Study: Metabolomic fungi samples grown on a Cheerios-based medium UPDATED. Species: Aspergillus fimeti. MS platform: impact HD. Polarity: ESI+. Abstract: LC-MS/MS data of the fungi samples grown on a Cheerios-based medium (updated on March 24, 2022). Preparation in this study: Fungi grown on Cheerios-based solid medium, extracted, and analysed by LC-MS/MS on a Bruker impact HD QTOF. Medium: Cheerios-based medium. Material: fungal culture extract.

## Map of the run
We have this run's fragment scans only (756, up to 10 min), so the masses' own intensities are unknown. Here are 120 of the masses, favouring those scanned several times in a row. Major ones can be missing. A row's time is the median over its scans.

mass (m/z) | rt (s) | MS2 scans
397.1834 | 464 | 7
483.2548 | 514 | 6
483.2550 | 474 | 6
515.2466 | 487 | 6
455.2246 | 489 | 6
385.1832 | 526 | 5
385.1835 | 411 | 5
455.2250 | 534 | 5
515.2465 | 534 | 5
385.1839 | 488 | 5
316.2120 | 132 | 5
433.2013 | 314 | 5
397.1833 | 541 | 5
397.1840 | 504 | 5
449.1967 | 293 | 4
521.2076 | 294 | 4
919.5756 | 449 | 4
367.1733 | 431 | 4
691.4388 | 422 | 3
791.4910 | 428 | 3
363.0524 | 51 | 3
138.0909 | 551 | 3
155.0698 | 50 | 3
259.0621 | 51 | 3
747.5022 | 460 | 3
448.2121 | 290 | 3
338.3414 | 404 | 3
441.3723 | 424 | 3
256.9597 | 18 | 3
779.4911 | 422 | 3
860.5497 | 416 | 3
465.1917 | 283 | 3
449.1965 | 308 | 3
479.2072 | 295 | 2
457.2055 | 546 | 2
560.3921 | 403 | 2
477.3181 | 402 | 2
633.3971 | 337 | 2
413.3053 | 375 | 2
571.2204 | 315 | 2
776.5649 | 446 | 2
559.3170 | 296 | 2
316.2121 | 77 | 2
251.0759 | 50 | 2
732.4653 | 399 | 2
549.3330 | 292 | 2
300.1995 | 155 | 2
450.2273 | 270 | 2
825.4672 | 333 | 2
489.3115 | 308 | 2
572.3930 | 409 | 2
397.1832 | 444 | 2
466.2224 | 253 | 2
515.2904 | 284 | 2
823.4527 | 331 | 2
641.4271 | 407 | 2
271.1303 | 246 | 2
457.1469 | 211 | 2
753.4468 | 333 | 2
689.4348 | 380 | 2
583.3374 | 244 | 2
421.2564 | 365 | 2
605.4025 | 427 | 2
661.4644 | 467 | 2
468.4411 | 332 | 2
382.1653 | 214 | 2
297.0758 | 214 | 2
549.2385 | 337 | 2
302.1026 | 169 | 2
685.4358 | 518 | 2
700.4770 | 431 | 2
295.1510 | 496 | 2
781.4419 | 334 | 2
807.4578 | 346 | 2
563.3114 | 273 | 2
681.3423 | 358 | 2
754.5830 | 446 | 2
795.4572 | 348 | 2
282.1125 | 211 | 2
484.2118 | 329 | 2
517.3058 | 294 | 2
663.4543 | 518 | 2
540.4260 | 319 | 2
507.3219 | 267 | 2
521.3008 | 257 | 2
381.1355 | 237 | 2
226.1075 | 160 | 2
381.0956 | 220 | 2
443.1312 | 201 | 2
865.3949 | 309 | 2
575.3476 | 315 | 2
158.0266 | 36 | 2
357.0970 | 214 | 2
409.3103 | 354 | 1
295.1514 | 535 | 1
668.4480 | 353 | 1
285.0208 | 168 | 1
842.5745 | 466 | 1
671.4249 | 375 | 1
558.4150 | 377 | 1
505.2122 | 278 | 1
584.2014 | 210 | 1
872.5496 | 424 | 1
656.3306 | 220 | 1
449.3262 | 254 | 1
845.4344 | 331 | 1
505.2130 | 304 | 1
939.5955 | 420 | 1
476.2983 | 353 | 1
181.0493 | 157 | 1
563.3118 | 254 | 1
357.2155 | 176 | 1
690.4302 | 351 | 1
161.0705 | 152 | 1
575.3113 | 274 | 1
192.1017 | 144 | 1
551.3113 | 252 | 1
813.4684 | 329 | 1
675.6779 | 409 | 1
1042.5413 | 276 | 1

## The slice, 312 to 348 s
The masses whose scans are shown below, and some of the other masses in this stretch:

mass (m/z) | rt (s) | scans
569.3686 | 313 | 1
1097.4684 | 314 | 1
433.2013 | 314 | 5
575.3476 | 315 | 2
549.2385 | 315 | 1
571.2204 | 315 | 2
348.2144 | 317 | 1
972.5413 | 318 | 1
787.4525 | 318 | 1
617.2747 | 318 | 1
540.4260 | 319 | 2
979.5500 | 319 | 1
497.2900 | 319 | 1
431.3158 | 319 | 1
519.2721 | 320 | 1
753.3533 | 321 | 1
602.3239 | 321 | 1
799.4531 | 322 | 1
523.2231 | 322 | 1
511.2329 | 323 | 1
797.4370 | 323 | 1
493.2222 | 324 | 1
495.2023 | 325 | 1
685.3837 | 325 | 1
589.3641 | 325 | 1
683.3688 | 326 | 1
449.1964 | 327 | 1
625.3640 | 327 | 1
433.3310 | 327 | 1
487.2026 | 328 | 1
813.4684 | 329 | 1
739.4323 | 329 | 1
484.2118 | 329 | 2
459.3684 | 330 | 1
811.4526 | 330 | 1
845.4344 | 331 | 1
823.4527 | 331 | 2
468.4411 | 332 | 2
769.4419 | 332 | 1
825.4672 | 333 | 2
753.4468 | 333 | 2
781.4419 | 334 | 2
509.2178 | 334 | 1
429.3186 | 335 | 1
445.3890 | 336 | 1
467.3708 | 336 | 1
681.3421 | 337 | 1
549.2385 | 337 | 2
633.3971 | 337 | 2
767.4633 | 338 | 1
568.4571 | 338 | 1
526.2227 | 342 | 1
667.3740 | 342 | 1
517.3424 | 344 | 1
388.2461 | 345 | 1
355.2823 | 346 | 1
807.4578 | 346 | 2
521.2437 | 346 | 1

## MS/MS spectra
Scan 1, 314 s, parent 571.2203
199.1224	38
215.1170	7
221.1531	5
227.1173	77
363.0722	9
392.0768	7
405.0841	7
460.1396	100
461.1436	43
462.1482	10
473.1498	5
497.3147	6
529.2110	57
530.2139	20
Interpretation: Best ion formula, uncertain: C34H32N2NaO5+.
Assigned peaks: 199.1224 = C13H15N2+; 215.1170 = C13H15N2O+; 221.1531 = C14H21O2+; 227.1173 = C14H15N2O+; 363.0722 = C21H12N2NaO3+; 405.0841 = C23H14N2NaO4+ (C11H18O lost); 529.2110 = C34H29N2O4+
Chance of each structure for C34H32N2O5 [M+Na]+: Asterriquinone SU-5500, CC(=O)OC1=C(c2c(CC=C(C)C)[nH]c3ccccc23)C(=O)C(O)=C(c2c(CC=C(C)C)[nH]c3ccccc23)C1=O: 0.21; ARQ monoacetate, C=CC(C)(C)n1cc(C2=C(O)C(=O)C(c3cn(C(C)(C)C=C)c4ccccc34)=C(OC(C)=O)C2=O)c2ccccc21: 0.14; not listed: 0.65

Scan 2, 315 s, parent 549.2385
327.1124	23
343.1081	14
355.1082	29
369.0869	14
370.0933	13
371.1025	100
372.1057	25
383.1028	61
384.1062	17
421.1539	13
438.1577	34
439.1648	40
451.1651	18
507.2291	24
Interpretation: Best ion formula, uncertain: C34H33N2O5+. Another ion of the same compound would help confirm this.
Assigned peaks: 327.1124 = C21H15N2O2+; 343.1081 = C21H15N2O3+; 355.1082 = C22H15N2O3+ (C12H18O2 lost); 369.0869 = C22H13N2O4+ (C12H20O lost); 370.0933 = C22H14N2O4+•; 371.1025 = C22H15N2O4+ (C12H18O lost); 383.1028 = C23H15N2O4+ (C11H18O lost); 421.1539 = C27H21N2O3+ (C7H12O2 lost); 438.1577 = C27H22N2O4+•; 439.1648 = C27H23N2O4+ (C7H10O lost); 451.1651 = C28H23N2O4+ (C6H10O lost)

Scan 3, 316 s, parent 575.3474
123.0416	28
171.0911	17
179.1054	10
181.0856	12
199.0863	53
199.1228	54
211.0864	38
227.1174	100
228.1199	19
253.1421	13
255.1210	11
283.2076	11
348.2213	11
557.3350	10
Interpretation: Neutral losses: H2O to 557.3350. Small ions: 171.0911 C11H11N2+. Formula: undetermined. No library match.

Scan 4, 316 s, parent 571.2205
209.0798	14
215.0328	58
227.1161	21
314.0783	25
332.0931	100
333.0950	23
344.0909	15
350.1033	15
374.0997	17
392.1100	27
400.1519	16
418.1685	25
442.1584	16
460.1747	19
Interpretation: C34H32N2NaO5+; most likely C34H32N2O5 as [M+Na]+. No structure assigned. Class: Indoles and derivatives. A better scan would help confirm this.
Assigned peaks: 209.0798 = C11H13O4+; 215.0328 = C12H7O4+; 314.0783 = C18H13NNaO3+; 332.0931 = C23H12N2O+•; 344.0909 = C21H14NO4+; 350.1033 = C23H14N2O2+•; 374.0997 = C20H17NNaO5+ (C14H15N lost); 400.1519 = C23H23NNaO4+ (C11H9NO lost); 460.1747 = C28H25N2NaO3+•
Chance of each structure for C34H32N2O5 [M+Na]+: C=CC(C)(C)n1cc(C2=C(O)C(=O)C(c3c(CC=C(C)C)[nH]c4ccccc34)=C(OC(C)=O)C2=O)c2ccccc21: 0.12; Asterriquinone SU-5500, CC(=O)OC1=C(c2c(CC=C(C)C)[nH]c3ccccc23)C(=O)C(O)=C(c2c(CC=C(C)C)[nH]c3ccccc23)C1=O: 0.04; ARQ monoacetate, C=CC(C)(C)n1cc(C2=C(O)C(=O)C(c3cn(C(C)(C)C=C)c4ccccc34)=C(OC(C)=O)C2=O)c2ccccc21: 0.04; C=CC(C)(C)n1cc(C2=C(OC(C)=O)C(=O)C(c3c[nH]c4c(CC=C(C)C)cccc34)=C(O)C2=O)c2ccccc21 (in silico): 0.03; not listed: 0.77

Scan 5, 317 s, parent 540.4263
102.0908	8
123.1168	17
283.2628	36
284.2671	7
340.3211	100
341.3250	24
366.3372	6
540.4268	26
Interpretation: C31H58NO6+; most likely C31H57NO6 as [M+H]+. No structure assigned.
Assigned peaks: 102.0908 = C5H12NO+; 123.1168 = C9H15+; 283.2628 = C18H35O2+; 340.3211 = C21H42NO2+; 540.4268 = C31H58NO6+ precursor
Chance of each structure for C31H57NO6 [M+H]+: CCCCCCCCCCCCCCCC(=O)OCCN1C(C)(C)CC(OC(=O)CCC(=O)O)CC1(C)C (in silico): 0.23; not listed: 0.77

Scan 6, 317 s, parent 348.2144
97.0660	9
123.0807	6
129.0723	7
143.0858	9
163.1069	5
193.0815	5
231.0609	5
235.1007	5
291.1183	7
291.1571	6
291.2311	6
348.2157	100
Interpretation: Best ion formula, uncertain: C18H31NNaO4+. A better scan would help confirm this.

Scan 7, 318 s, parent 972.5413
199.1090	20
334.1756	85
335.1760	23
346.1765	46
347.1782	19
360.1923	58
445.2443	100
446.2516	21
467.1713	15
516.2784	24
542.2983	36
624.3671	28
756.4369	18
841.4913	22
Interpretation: Formula: undetermined. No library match.

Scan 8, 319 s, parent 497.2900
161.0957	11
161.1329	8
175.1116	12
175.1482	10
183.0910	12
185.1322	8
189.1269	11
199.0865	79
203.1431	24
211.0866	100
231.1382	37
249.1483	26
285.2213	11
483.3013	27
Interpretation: Best ion formula, uncertain: C30H41O6+. Some main peaks are unassigned, so the spectrum may be mixed.

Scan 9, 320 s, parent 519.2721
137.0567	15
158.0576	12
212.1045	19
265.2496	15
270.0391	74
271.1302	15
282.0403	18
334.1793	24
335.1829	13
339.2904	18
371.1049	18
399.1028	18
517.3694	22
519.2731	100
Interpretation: Formula: undetermined. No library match.

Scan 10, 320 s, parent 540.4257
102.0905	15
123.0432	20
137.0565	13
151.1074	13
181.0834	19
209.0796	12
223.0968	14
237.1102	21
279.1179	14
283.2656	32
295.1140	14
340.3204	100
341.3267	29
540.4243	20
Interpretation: Best ion formula, uncertain: C31H58NO6+.

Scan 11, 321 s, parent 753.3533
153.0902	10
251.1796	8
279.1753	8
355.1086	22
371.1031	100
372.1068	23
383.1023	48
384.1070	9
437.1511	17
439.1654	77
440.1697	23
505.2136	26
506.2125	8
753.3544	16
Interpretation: Candidate ion formulas, none certain: C39H53N4O9S+, score 0.13. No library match.

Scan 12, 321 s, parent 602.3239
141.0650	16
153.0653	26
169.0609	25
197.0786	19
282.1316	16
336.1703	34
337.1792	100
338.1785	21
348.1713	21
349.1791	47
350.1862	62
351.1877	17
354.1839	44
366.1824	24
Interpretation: Small ions: 169.0609 C7H9N2O3+, 153.0653 C7H9N2O2+, 141.0650 C6H9N2O2+. Formula: undetermined. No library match.

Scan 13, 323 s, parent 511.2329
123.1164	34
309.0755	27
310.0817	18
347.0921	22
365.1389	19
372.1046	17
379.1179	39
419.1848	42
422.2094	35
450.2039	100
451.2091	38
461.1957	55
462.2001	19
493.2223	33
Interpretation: Best ion formula, uncertain: C29H35O8+.
Assigned peaks: 123.1164 = C9H15+; 309.0755 = C18H13O5+; 365.1389 = C22H21O5+ (C7H14O3 lost); 379.1179 = C22H19O6+ (C7H16O2 lost); 419.1848 = C26H27O5+ (C3H8O3 lost); 422.2094 = C26H30O5+•; 450.2039 = C27H30O6+•; 461.1957 = C28H29O6+; 493.2223 = C29H33O7+ (H2O lost)

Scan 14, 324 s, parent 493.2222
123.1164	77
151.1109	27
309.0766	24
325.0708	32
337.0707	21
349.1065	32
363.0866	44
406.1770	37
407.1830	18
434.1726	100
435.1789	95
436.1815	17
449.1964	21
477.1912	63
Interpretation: Best ion formula, uncertain: C29H33O7+.
Assigned peaks: 123.1164 = C9H15+; 151.1109 = C10H15O+; 325.0708 = C18H13O6+ (C11H20O lost); 337.0707 = C19H13O6+ (C10H20O lost); 349.1065 = C21H17O5+ (C8H16O2 lost); 363.0866 = C21H15O6+ (C8H18O lost); 406.1770 = C25H26O5+•; 434.1726 = C26H26O6+•; 435.1789 = C26H27O6+ (C3H6O lost); 449.1964 = C27H29O6+ (C2H4O lost); 477.1912 = C28H29O7+ (CH4 lost)

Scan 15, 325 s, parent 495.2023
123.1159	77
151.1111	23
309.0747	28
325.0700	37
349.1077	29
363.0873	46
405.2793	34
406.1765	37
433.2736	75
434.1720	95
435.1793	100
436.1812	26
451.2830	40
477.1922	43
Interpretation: Neutral losses: C2H4O2 to 435.1793. Small ions: 151.1111 C10H15O+. Formula: undetermined. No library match.

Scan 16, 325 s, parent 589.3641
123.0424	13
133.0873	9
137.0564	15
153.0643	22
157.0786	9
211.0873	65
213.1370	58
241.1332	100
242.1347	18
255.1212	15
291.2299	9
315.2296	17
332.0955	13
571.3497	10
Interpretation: Formula: undetermined. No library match.

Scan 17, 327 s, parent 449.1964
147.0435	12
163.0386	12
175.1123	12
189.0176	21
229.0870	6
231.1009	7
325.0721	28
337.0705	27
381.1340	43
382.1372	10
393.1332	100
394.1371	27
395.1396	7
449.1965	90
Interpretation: C27H29O6+; most likely C27H28O6 as [M+H]+. No structure assigned.
Assigned peaks: 147.0435 = C9H7O2+; 163.0386 = C9H7O3+; 175.1123 = C12H15O+; 231.1009 = C14H15O3+; 337.0705 = C19H13O6+ (C8H16 lost); 393.1332 = C23H21O6+ (C4H8 lost); 449.1965 = C27H29O6+ precursor
Chance of each structure for C27H28O6 [M+H]+: Aspulvinone O, CC(C)=CCc1cc(C=C2OC(=O)C(c3cc(CC=C(C)C)c(O)cc3O)=C2O)ccc1O: 0.48; not listed: 0.52

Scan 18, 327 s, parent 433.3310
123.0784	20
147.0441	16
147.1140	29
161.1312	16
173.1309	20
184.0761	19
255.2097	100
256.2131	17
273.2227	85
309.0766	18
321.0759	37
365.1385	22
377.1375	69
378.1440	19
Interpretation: C27H45O4+; most likely C27H44O4 as [M+H]+. No structure assigned.

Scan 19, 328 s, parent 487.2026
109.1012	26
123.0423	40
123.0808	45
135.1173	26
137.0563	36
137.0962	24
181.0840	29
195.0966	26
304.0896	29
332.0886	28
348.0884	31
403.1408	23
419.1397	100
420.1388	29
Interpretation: Neutral losses: C5H8 to 419.1397. Small ions: 137.0962 C9H13O+, 109.1012 C8H13+. Formula: undetermined. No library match.

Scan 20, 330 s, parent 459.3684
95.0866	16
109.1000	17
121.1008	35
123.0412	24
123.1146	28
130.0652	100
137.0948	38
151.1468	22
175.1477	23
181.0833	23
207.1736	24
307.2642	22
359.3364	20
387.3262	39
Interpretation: Small ions: 130.0652 C9H8N+, 121.1008 C9H13+. Commonly read as 130.0652 (indole methylene), though other structures fit. Formula: undetermined. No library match.

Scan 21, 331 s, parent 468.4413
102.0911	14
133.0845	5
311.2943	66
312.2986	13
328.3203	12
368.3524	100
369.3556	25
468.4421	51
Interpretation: Tentatively CCCCCCCCCCCCCCCCCC(=O)OCCN1C(C)(C)CC(O)CC1(C)C or a related isomer (C29H57NO3, [M+H]+).
Assigned peaks: 102.0911 = C5H12NO+; 311.2943 = C20H39O2+ (C9H19NO lost); 328.3203 = C20H42NO2+ (C9H16O lost); 368.3524 = C23H46NO2+ (C6H12O lost); 468.4421 = C29H58NO3+ precursor

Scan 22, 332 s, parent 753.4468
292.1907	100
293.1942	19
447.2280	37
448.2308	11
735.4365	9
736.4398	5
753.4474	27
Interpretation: Candidate ion formulas, none certain: C46H61N2O7+, score 0.69. If right, neutral C46H60N2O7, [M+H]+. If C46H61N2O7+: peaks explained: 735.4365 C46H59N2O6+, 447.2280 C27H31N2O4+, 292.1907 C17H26NO3+. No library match.

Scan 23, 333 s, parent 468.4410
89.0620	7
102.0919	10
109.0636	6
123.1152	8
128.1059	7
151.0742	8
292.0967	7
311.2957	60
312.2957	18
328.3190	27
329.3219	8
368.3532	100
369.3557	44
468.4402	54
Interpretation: Best ion formula, uncertain: C29H58NO3+. A better scan would help confirm this.

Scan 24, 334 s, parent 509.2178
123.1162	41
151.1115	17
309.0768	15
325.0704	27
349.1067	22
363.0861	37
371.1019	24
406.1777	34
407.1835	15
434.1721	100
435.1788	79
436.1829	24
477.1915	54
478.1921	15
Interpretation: Best ion formula, uncertain: C29H33O8+.
Assigned peaks: 123.1162 = C9H15+; 151.1115 = C10H15O+; 325.0704 = C18H13O6+ (C11H20O2 lost); 349.1067 = C21H17O5+ (C8H16O3 lost); 363.0861 = C21H15O6+ (C8H18O2 lost); 406.1777 = C25H26O5+•; 434.1721 = C26H26O6+•; 435.1788 = C26H27O6+ (C3H6O2 lost); 477.1915 = C28H29O7+ (CH4O lost)

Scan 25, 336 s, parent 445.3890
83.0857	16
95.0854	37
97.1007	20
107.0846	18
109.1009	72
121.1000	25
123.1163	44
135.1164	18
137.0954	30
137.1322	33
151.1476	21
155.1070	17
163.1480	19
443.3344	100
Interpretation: C26H53O5+; most likely C26H52O5 as [M+H]+. No structure assigned.
Assigned peaks: 83.0857 = C6H11+; 95.0854 = C7H11+; 97.1007 = C7H13+; 107.0846 = C8H11+; 109.1009 = C8H13+; 121.1000 = C9H13+; 123.1163 = C9H15+; 135.1164 = C10H15+; 137.0954 = C9H13O+; 137.1322 = C10H17+; 151.1476 = C11H19+; 155.1070 = C9H15O2+; 163.1480 = C12H19+

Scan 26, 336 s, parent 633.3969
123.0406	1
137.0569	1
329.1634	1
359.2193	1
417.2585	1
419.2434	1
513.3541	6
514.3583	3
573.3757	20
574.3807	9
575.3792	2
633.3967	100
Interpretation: C34H58NaO9+; most likely C34H58O9 as [M+Na]+. No structure assigned.
Assigned peaks: 123.0406 = C5H8NaO2+; 137.0569 = C6H10NaO2+; 359.2193 = C20H32NaO4+; 419.2434 = C24H35O6+; 513.3541 = C30H50NaO5+ (C4H8O4 lost); 573.3757 = C32H54NaO7+ (C2H4O2 lost); 633.3967 = C34H58NaO9+ precursor

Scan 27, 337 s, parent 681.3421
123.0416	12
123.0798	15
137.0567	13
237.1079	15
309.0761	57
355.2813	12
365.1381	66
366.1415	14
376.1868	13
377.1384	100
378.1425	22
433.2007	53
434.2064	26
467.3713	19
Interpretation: Small ions: 123.0798 C8H11O+. Formula: undetermined. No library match.

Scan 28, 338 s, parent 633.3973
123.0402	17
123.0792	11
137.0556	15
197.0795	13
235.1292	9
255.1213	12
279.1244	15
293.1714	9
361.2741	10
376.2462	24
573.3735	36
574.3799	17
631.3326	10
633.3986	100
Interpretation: Best ion formula, uncertain: C34H58NaO9+.
Assigned peaks: 123.0792 = C8H11O+; 197.0795 = C10H13O4+; 235.1292 = C12H20NaO3+; 255.1213 = C13H19O5+; 293.1714 = C15H26NaO4+; 361.2741 = C23H37O3+; 573.3735 = C32H54NaO7+ (C2H4O2 lost); 633.3986 = C34H58NaO9+ precursor

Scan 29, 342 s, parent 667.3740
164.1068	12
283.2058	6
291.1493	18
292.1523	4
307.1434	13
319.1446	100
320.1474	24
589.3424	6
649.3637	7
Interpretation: Small ions: 164.1068 C10H14NO+. Candidate ion formulas, none certain: C41H51N2O6+, score 0.42. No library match.

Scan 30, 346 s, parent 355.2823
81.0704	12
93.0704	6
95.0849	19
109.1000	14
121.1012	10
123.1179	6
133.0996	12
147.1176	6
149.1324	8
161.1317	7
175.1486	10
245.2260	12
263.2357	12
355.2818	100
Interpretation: C21H39O4+; most likely C21H38O4 as [M+H]+. No structure assigned.
Assigned peaks: 81.0704 = C6H9+; 93.0704 = C7H9+; 95.0849 = C7H11+; 109.1000 = C8H13+; 121.1012 = C9H13+; 149.1324 = C11H17+; 161.1317 = C12H17+; 175.1486 = C13H19+; 245.2260 = C18H29+; 263.2357 = C18H31O+ (C3H8O3 lost); 355.2818 = C21H39O4+ precursor

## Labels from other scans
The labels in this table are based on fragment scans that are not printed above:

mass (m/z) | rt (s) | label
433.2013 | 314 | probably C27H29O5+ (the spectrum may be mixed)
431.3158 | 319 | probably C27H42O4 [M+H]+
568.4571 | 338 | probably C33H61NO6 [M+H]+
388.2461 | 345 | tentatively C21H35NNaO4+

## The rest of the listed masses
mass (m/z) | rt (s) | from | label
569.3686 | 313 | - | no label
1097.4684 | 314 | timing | probably [2M+H]+ of the molecule that gives 571.2204 (C34H32N2O5)
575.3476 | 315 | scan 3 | no label
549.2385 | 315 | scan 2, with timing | probably [M+H]+ of the molecule that gives 571.2204 (C34H32N2O5)
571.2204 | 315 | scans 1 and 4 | probably C34H32N2O5 [M+Na]+
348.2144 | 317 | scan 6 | tentatively C18H31NNaO4+
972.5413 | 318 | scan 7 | no label
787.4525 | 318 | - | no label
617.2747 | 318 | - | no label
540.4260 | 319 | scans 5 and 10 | probably C31H57NO6 [M+H]+
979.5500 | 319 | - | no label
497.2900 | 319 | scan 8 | tentatively C30H41O6+ (the spectrum may be mixed)
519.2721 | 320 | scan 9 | no label
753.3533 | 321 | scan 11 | no label
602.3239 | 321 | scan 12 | no label
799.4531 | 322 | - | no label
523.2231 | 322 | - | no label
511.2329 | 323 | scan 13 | tentatively C29H35O8+
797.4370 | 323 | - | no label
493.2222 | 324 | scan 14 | tentatively C29H33O7+
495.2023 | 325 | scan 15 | no label
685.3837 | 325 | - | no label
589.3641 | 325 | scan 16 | no label
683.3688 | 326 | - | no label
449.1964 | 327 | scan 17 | probably C27H28O6 [M+H]+
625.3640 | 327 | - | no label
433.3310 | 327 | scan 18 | probably C27H44O4 [M+H]+
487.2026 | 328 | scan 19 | no label
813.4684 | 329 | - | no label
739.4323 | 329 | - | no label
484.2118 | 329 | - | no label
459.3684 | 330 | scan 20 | no label
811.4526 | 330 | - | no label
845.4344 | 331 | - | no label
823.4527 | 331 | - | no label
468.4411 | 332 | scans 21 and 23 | tentatively CCCCCCCCCCCCCCCCCC(=O)OCCN1C(C)(C)CC(O)CC1(C)C or an isomer, C29H57NO3 [M+H]+, usually a lab contaminant
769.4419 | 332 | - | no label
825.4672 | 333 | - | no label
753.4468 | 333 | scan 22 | no label
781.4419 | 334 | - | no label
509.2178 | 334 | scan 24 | tentatively C29H33O8+
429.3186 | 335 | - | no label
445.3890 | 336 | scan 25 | probably C26H52O5 [M+H]+
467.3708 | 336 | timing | probably [M+Na]+ of the molecule that gives 445.3890 (C26H52O5)
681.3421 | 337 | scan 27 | no label
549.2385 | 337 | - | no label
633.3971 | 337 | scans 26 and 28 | probably C34H58O9 [M+Na]+
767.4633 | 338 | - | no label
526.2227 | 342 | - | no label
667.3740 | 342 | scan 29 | no label
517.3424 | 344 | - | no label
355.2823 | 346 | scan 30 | probably C21H38O4 [M+H]+
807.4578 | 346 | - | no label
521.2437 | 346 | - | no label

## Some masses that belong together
- At 315 s, 3 masses probably come from one molecule, C34H32N2O5: 571.2204 [M+Na]+, 549.2385 [M+H]+ and 1097.4684 [2M+H]+.
- At 336 s, 2 masses probably come from one molecule, C26H52O5: 445.3890 [M+H]+ and 467.3708 [M+Na]+.